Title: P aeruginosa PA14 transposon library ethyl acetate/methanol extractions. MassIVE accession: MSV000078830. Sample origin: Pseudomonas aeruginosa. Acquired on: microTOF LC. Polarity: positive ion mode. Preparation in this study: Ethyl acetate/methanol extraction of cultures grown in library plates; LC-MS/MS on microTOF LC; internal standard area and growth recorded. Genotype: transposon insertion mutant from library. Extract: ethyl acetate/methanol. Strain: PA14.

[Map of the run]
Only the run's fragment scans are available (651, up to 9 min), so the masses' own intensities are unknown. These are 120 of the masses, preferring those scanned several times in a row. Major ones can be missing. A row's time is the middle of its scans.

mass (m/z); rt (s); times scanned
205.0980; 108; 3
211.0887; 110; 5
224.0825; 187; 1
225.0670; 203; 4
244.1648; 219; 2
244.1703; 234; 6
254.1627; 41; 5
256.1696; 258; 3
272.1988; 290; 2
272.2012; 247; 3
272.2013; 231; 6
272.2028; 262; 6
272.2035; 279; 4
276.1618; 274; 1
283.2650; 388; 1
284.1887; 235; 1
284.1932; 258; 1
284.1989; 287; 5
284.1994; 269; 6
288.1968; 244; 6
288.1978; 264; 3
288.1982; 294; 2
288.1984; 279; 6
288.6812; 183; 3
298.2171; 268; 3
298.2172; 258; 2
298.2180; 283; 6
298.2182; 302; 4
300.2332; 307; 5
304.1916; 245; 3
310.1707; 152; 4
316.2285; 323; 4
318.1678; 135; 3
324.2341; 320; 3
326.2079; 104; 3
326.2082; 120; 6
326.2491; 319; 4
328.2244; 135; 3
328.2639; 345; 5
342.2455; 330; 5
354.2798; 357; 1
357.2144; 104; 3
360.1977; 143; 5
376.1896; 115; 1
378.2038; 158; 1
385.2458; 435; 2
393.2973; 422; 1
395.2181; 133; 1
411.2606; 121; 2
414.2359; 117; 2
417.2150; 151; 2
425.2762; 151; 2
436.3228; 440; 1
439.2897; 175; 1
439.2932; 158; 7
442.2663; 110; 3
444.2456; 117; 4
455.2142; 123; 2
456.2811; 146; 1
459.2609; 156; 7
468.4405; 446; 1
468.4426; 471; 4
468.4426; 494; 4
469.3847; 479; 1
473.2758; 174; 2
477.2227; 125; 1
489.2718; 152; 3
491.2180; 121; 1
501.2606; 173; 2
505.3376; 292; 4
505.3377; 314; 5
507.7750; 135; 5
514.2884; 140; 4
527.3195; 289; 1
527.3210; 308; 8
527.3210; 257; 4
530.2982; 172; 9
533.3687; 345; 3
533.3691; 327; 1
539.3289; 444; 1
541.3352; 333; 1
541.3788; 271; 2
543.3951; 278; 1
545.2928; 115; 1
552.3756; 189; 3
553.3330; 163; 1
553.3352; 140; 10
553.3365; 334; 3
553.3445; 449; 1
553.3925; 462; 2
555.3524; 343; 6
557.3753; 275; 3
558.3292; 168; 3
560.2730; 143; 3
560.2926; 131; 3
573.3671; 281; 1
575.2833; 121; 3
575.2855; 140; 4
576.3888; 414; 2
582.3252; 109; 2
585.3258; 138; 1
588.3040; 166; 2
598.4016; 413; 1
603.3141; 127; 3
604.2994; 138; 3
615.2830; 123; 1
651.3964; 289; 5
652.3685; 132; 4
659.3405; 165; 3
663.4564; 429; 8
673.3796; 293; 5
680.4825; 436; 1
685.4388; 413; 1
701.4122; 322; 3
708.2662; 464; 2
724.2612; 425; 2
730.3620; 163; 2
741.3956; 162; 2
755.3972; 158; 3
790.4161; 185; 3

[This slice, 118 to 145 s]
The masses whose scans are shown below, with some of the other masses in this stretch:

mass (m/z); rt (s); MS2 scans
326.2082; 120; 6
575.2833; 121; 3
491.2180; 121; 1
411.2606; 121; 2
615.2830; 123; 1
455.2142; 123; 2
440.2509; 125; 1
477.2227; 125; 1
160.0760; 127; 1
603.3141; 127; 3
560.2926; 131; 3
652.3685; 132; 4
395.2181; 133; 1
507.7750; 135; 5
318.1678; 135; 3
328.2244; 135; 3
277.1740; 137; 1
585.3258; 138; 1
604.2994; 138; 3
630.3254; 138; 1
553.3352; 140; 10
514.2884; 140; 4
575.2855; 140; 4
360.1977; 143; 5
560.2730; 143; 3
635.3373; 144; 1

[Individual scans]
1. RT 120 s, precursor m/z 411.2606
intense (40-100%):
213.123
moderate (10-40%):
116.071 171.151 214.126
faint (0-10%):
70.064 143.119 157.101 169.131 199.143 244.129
[M+H]+ of C20H34N4O5; a weak lead is CC(C)C(N)C(=O)NC(C(=O)N1CCCC1C(=O)N1CCCC1C(=O)O)C(C)C or something close to it. This scan alone may not settle the call. (p = 0.53).
Peak assignments: m/z 244.129 C10H18N3O4+; m/z 213.123 C10H17N2O3+; m/z 171.151 C9H19N2O+; m/z 116.071 C5H10NO2+; m/z 70.064 C4H8N+

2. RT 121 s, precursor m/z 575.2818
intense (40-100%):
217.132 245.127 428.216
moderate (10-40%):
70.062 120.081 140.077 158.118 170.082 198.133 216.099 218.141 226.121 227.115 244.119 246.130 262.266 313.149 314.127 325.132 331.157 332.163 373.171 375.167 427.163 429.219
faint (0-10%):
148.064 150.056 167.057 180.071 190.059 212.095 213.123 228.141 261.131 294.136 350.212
[M+H]+ of C27H38N6O8; probably NC(=O)CCC(NC(=O)C1CCCN1C(=O)C1CCCN1C(=O)C(N)Cc1ccccc1)C(=O)NC(CO)C(=O)O or a near isomer. This scan alone may not settle the call. (p = 0.70).
Peak assignments: m/z 373.171 C15H25N4O7+; m/z 350.212 C23H28NO2+; m/z 228.141 C15H18NO+; m/z 226.121 C15H16NO+; m/z 216.099 C8H14N3O4+; m/z 213.123 C10H17N2O3+; m/z 198.133 C8H16N5O+; m/z 170.082 C8H12NO3+; m/z 167.057 C6H7N4O2+; m/z 158.118 C8H16NO2+; m/z 150.056 C8H8NO2+; m/z 120.081 C8H10N+

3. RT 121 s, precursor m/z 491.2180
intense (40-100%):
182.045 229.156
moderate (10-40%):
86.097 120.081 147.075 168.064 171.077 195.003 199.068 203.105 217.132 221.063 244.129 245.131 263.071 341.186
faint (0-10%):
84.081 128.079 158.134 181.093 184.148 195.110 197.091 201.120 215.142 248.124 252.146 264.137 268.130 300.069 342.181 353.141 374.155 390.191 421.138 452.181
C20H35N4O8S+; most likely C20H34N4O8S as [M+H]+. No structure assigned. (p = 0.89). Class: Polypeptides. This scan alone may not settle the call.
Peak assignments: m/z 421.138 C15H25N4O8S+ (loss of C5H10); m/z 300.069 C12H14NO8+; m/z 252.146 C10H22NO6+; m/z 244.129 C10H18N3O4+; m/z 229.156 C11H21N2O3+; m/z 221.063 C12H13O2S+; m/z 215.142 C15H19O+; m/z 197.091 C9H13N2O3+; m/z 195.110 C5H15N4O4+; m/z 182.045 C8H8NO4+; m/z 181.093 C4H13N4O4+; m/z 171.077 C7H11N2O3+; m/z 147.075 C5H11N2O3+; m/z 120.081 C8H10N+; m/z 86.097 C5H12N+; m/z 84.081 C5H10N+

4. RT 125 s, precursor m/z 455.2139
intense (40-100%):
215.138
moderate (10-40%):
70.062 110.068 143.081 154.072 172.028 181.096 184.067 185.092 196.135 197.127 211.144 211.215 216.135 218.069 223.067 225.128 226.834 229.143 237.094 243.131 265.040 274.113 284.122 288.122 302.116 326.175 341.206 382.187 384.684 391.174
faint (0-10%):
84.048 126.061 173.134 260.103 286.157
C20H31N4O8+; most likely C20H30N4O8 as [M+H]+. No structure assigned. This scan alone may not settle the call. (p = 0.83).
Peak assignments: m/z 382.187 C19H28NO7+ (loss of CH3N3O); m/z 288.122 C16H18NO4+; m/z 286.157 C16H20N3O2+; m/z 284.122 C12H18N3O5+; m/z 265.040 C6H9N4O8+; m/z 260.103 C13H14N3O3+; m/z 237.094 C9H17O7+; m/z 225.128 C16H17O+; m/z 223.067 C5H11N4O6+; m/z 216.135 C9H18N3O3+; m/z 215.138 C10H19N2O3+; m/z 211.215 C13H27N2+; m/z 211.144 C11H19N2O2+; m/z 197.127 C10H17N2O2+; m/z 196.135 C11H18NO2+; m/z 185.092 C8H13N2O3+; m/z 181.096 C9H13N2O2+; m/z 173.134 C13H17+; m/z 154.072 C4H12NO5+; m/z 143.081 C6H11N2O2+
Structure candidates for C20H30N4O8 [M+H]+, most likely first: CC(C)C(NC(=O)C1CCCN1C(=O)C(CCC(=O)O)NC(=O)C1CCC(=O)N1)C(=O)O (in silico) (13%); something else (87%)

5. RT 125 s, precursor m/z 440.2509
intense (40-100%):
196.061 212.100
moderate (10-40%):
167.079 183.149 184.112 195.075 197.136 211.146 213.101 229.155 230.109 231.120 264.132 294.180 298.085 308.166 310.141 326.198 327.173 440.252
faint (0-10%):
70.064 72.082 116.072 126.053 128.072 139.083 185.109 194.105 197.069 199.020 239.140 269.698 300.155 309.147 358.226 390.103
Best ion formula, uncertain: C20H34N5O6+. May be an in-source fragment. (p = 0.57).
Peak assignments: m/z 440.252 C20H34N5O6+ (precursor); m/z 327.173 C19H23N2O3+; m/z 300.155 C13H22N3O5+; m/z 239.140 C12H19N2O3+; m/z 229.155 C11H21N2O3+; m/z 185.109 C12H13N2+; m/z 184.112 C13H14N+; m/z 183.149 C10H19N2O+; m/z 128.072 C6H10NO2+; m/z 116.072 C5H10NO2+; m/z 72.082 C4H10N+; m/z 70.064 C4H8N+

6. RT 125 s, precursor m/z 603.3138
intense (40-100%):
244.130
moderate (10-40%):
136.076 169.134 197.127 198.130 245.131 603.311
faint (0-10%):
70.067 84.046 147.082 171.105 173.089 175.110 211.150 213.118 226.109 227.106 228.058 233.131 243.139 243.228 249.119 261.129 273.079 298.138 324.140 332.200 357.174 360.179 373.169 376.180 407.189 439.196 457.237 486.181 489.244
Best ion formula, uncertain: C29H43N6O8+. (p = 0.56).
Peak assignments: m/z 603.311 C29H43N6O8+ (precursor); m/z 486.181 C24H28N3O8+; m/z 376.180 C14H26N5O7+; m/z 373.169 C15H25N4O7+; m/z 249.119 C8H17N4O5+; m/z 244.130 C10H18N3O4+; m/z 243.228 C11H27N6+; m/z 233.131 C18H17+; m/z 213.118 C5H17N4O5+; m/z 198.130 C14H16N+; m/z 169.134 C9H17N2O+; m/z 147.082 C10H11O+; m/z 136.076 C8H10NO+; m/z 84.046 C4H6NO+
Structure candidates for C29H42N6O8 [M+H]+, most likely first: CC(C)C(N)C(=O)N1CCCC1C(=O)NC(Cc1ccc(O)cc1)C(=O)N1CCCC1C(=O)NC(CCC(N)=O)C(=O)O (39%); something else (61%)

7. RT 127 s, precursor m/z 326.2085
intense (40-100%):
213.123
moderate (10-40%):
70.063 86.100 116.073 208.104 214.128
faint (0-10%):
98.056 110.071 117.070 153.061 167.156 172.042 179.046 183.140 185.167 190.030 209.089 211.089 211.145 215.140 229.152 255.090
C16H28N3O4+; most likely C16H27N3O4 as [M+H]+. No structure assigned. (p = 0.79).
Peak assignments: m/z 215.140 C10H19N2O3+; m/z 213.123 C10H17N2O3+; m/z 211.145 C11H19N2O2+; m/z 185.167 C10H21N2O+; m/z 183.140 C11H19O2+
Structure candidates for C16H27N3O4 [M+H]+, most likely first: Ile-Pro-Pro, CCC(C)C(N)C(=O)N1CCCC1C(=O)N1CCCC1C(=O)O (35%); Leu-Pro-Pro, CC(C)CC(N)C(=O)N1CCCC1C(=O)N1CCCC1C(=O)O (34%); something else (31%)

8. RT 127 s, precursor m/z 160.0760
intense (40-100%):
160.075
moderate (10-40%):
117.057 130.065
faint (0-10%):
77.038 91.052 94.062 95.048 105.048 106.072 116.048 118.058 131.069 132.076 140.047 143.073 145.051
C10H10NO+; most likely C10H9NO as [M+H]+. No structure assigned.

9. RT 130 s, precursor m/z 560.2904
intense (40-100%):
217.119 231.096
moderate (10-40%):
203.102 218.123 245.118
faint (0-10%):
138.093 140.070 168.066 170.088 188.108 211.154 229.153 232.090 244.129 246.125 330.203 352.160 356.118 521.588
C24H42N5O10+; most likely C24H41N5O10 as [M+H]+. No structure assigned. (p = 0.89).
Peak assignments: m/z 245.118 C15H17O3+; m/z 244.129 C10H18N3O4+; m/z 231.096 C9H15N2O5+; m/z 229.153 C11H21N2O3+; m/z 217.119 C9H17N2O4+; m/z 211.154 C10H19N4O+; m/z 203.102 C8H15N2O4+; m/z 168.066 C8H10NO3+; m/z 140.070 C7H10NO2+
Structure candidates for C24H41N5O10 [M+H]+, most likely first: CCC(C)C(NC(=O)C(CCC(=O)O)NC(=O)C(N)C(C)O)C(=O)N1CCCC1C(=O)NC(C(=O)O)C(C)O (in silico) (10%); CC(C)CC(NC(=O)C(CCC(=O)O)NC(=O)C(N)C(C)O)C(=O)N1CCCC1C(=O)NC(C(=O)O)C(C)O (in silico) (5%); something else (85%)

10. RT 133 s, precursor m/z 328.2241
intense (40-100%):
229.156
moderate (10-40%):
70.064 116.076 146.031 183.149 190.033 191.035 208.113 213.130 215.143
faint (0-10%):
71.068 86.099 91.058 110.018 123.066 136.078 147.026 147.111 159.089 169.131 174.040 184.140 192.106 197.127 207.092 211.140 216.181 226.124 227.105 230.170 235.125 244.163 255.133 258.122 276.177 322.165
C16H30N3O4+; most likely C16H29N3O4 as [M+H]+. No structure assigned. (p = 0.74).
Peak assignments: m/z 255.133 C12H19N2O4+ (loss of C4H11N); m/z 244.163 C11H22N3O3+ (loss of C5H8O); m/z 229.156 C11H21N2O3+ (loss of C5H9NO); m/z 227.105 C10H15N2O4+; m/z 215.143 C15H19O+; m/z 213.130 C15H17O+; m/z 197.127 C10H17N2O2+; m/z 183.149 C10H19N2O+; m/z 147.111 C6H15N2O2+; m/z 123.066 C4H11O4+; m/z 70.064 C4H8N+
Structure candidates for C16H29N3O4 [M+H]+, most likely first: Diprotin B, CC(C)CC(NC(=O)C1CCCN1C(=O)C(N)C(C)C)C(=O)O (19%); CCC(C)C(NC(=O)C1CCCN1C(=O)C(N)C(C)C)C(=O)O (17%); Ile-Pro-Val, CCC(C)C(N)C(=O)N1CCCC1C(=O)NC(C(=O)O)C(C)C (11%); something else (53%)

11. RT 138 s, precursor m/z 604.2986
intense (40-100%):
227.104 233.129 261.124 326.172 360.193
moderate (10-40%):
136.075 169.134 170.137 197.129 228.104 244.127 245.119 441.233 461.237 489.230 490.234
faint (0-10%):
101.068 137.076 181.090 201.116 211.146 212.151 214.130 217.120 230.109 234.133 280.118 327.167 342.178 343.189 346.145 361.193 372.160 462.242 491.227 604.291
C29H42N5O9+; most likely C29H41N5O9 as [M+H]+. No structure assigned. This scan alone may not settle the call. (p = 0.88).
Peak assignments: m/z 604.291 C29H42N5O9+ (precursor); m/z 489.230 C24H33N4O7+; m/z 461.237 C23H33N4O6+; m/z 261.124 C14H17N2O3+; m/z 245.119 C15H17O3+; m/z 233.129 C13H17N2O2+; m/z 227.104 C10H15N2O4+; m/z 214.130 C8H16N5O2+; m/z 212.151 C9H18N5O+; m/z 197.129 C10H17N2O2+; m/z 169.134 C9H17N2O+; m/z 136.075 C8H10NO+
Structure candidates for C29H41N5O9 [M+H]+, most likely first: beta-casochemotide-1, CC(C)C(NC(=O)C1CCCN1C(=O)C(N)Cc1ccc(O)cc1)C(=O)NC(CCC(=O)O)C(=O)N1CCCC1C(=O)O (37%); something else (63%)

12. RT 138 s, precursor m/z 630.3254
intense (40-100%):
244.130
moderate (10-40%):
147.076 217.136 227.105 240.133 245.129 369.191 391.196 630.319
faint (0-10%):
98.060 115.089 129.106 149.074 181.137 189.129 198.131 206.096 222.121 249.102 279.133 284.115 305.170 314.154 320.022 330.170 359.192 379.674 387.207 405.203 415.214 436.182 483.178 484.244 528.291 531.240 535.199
C30H44N7O8+; most likely C30H43N7O8 as [M+H]+. No structure assigned. This scan alone may not settle the call. (p = 0.81).
Peak assignments: m/z 630.319 C30H44N7O8+ (precursor); m/z 528.291 C26H38N7O5+; m/z 483.178 C25H27N2O8+; m/z 249.102 C16H13N2O+; m/z 245.129 C14H17N2O2+; m/z 240.133 C11H18N3O3+; m/z 222.121 C6H16N5O4+; m/z 217.136 C13H17N2O+; m/z 206.096 C15H12N+; m/z 189.129 C13H17O+; m/z 147.076 C5H11N2O3+; m/z 98.060 C5H8NO+
Structure candidates for C30H43N7O8 [M+H]+, most likely first: NCCCCC(NC(=O)C1CCC(=O)N1)C(=O)NC(Cc1ccccc1)C(=O)N1CCCC1C(=O)NC(CCC(N)=O)C(=O)O (in silico) (15%); something else (85%)

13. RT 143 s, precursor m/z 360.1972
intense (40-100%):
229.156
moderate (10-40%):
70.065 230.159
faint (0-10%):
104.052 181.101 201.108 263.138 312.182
Best ion formula, uncertain: C16H30N3O4S+. This scan alone may not settle the call. (p = 0.72).
Peak assignments: m/z 263.138 C14H19N2O3+; m/z 229.156 C11H21N2O3+; m/z 104.052 C4H10NS+; m/z 70.065 C4H8N+
Structure candidates for C16H29N3O4S [M+H]+, most likely first: Met-Pro-Leu, CSCCC(N)C(=O)N1CCCC1C(=O)NC(CC(C)C)C(=O)O (12%); Met-Pro-Ile, CCC(C)C(NC(=O)C1CCCN1C(=O)C(N)CCSC)C(=O)O (10%); something else (78%)

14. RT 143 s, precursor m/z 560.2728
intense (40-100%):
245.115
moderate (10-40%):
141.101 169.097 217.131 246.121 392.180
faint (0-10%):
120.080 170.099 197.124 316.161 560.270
[M+H]+ of C27H37N5O8; probably CC(N)C(=O)N1CCCC1C(=O)NC(Cc1ccccc1)C(=O)N1CCCC1C(=O)NC(CCC(=O)O)C(=O)O or a near isomer. (p = 0.76).
Peak assignments: m/z 560.270 C27H38N5O8+ (precursor); m/z 316.161 C12H22N5O5+; m/z 169.097 C8H13N2O2+; m/z 120.080 C8H10N+

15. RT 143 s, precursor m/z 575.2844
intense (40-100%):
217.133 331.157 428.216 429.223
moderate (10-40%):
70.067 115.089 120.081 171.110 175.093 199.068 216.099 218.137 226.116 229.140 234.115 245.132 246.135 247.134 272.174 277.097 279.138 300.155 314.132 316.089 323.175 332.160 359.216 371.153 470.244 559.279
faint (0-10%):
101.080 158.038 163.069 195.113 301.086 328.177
[M+H]+ of C27H38N6O8; probably NC(=O)CCC(NC(=O)C1CCCN1C(=O)C1CCCN1C(=O)C(N)Cc1ccccc1)C(=O)NC(CO)C(=O)O or a near isomer. This scan alone may not settle the call. (p = 0.72).
Peak assignments: m/z 470.244 C24H32N5O5+; m/z 277.097 C17H13N2O2+; m/z 247.134 C15H19O3+; m/z 245.132 C19H17+; m/z 229.140 C8H17N6O2+; m/z 217.133 C13H17N2O+; m/z 195.113 C10H15N2O2+; m/z 120.081 C8H10N+; m/z 70.067 C4H8N+

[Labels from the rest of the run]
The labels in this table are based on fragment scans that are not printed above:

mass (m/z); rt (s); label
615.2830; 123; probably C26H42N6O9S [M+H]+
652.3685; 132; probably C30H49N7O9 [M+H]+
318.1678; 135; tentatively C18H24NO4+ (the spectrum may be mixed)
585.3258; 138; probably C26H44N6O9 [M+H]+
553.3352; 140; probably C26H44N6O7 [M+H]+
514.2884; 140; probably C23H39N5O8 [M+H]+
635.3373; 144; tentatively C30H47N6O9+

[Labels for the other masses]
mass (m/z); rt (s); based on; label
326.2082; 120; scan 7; probably C16H27N3O4 [M+H]+
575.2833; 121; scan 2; likely NC(=O)CCC(NC(=O)C1CCCN1C(=O)C1CCCN1C(=O)C(N)Cc1ccccc1)C(=O)NC(CO)C(=O)O or an isomer, C27H38N6O8 [M+H]+
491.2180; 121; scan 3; probably C20H34N4O8S [M+H]+
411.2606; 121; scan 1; tentatively CC(C)C(N)C(=O)NC(C(=O)N1CCCC1C(=O)N1CCCC1C(=O)O)C(C)C or an isomer, C20H34N4O5 [M+H]+
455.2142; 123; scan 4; probably C20H30N4O8 [M+H]+
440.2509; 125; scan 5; tentatively C20H34N5O6+
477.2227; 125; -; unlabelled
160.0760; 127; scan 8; probably C10H9NO [M+H]+
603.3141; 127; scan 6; tentatively C29H43N6O8+
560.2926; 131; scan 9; probably C24H41N5O10 [M+H]+
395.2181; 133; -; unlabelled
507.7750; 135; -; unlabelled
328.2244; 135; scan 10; probably C16H29N3O4 [M+H]+
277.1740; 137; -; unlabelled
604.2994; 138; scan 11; probably C29H41N5O9 [M+H]+
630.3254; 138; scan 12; probably C30H43N7O8 [M+H]+
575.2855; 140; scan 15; likely NC(=O)CCC(NC(=O)C1CCCN1C(=O)C1CCCN1C(=O)C(N)Cc1ccccc1)C(=O)NC(CO)C(=O)O or an isomer, C27H38N6O8 [M+H]+
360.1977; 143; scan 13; tentatively C16H30N3O4S+
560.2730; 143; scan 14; likely CC(N)C(=O)N1CCCC1C(=O)NC(Cc1ccccc1)C(=O)N1CCCC1C(=O)NC(CCC(=O)O)C(=O)O or an isomer, C27H37N5O8 [M+H]+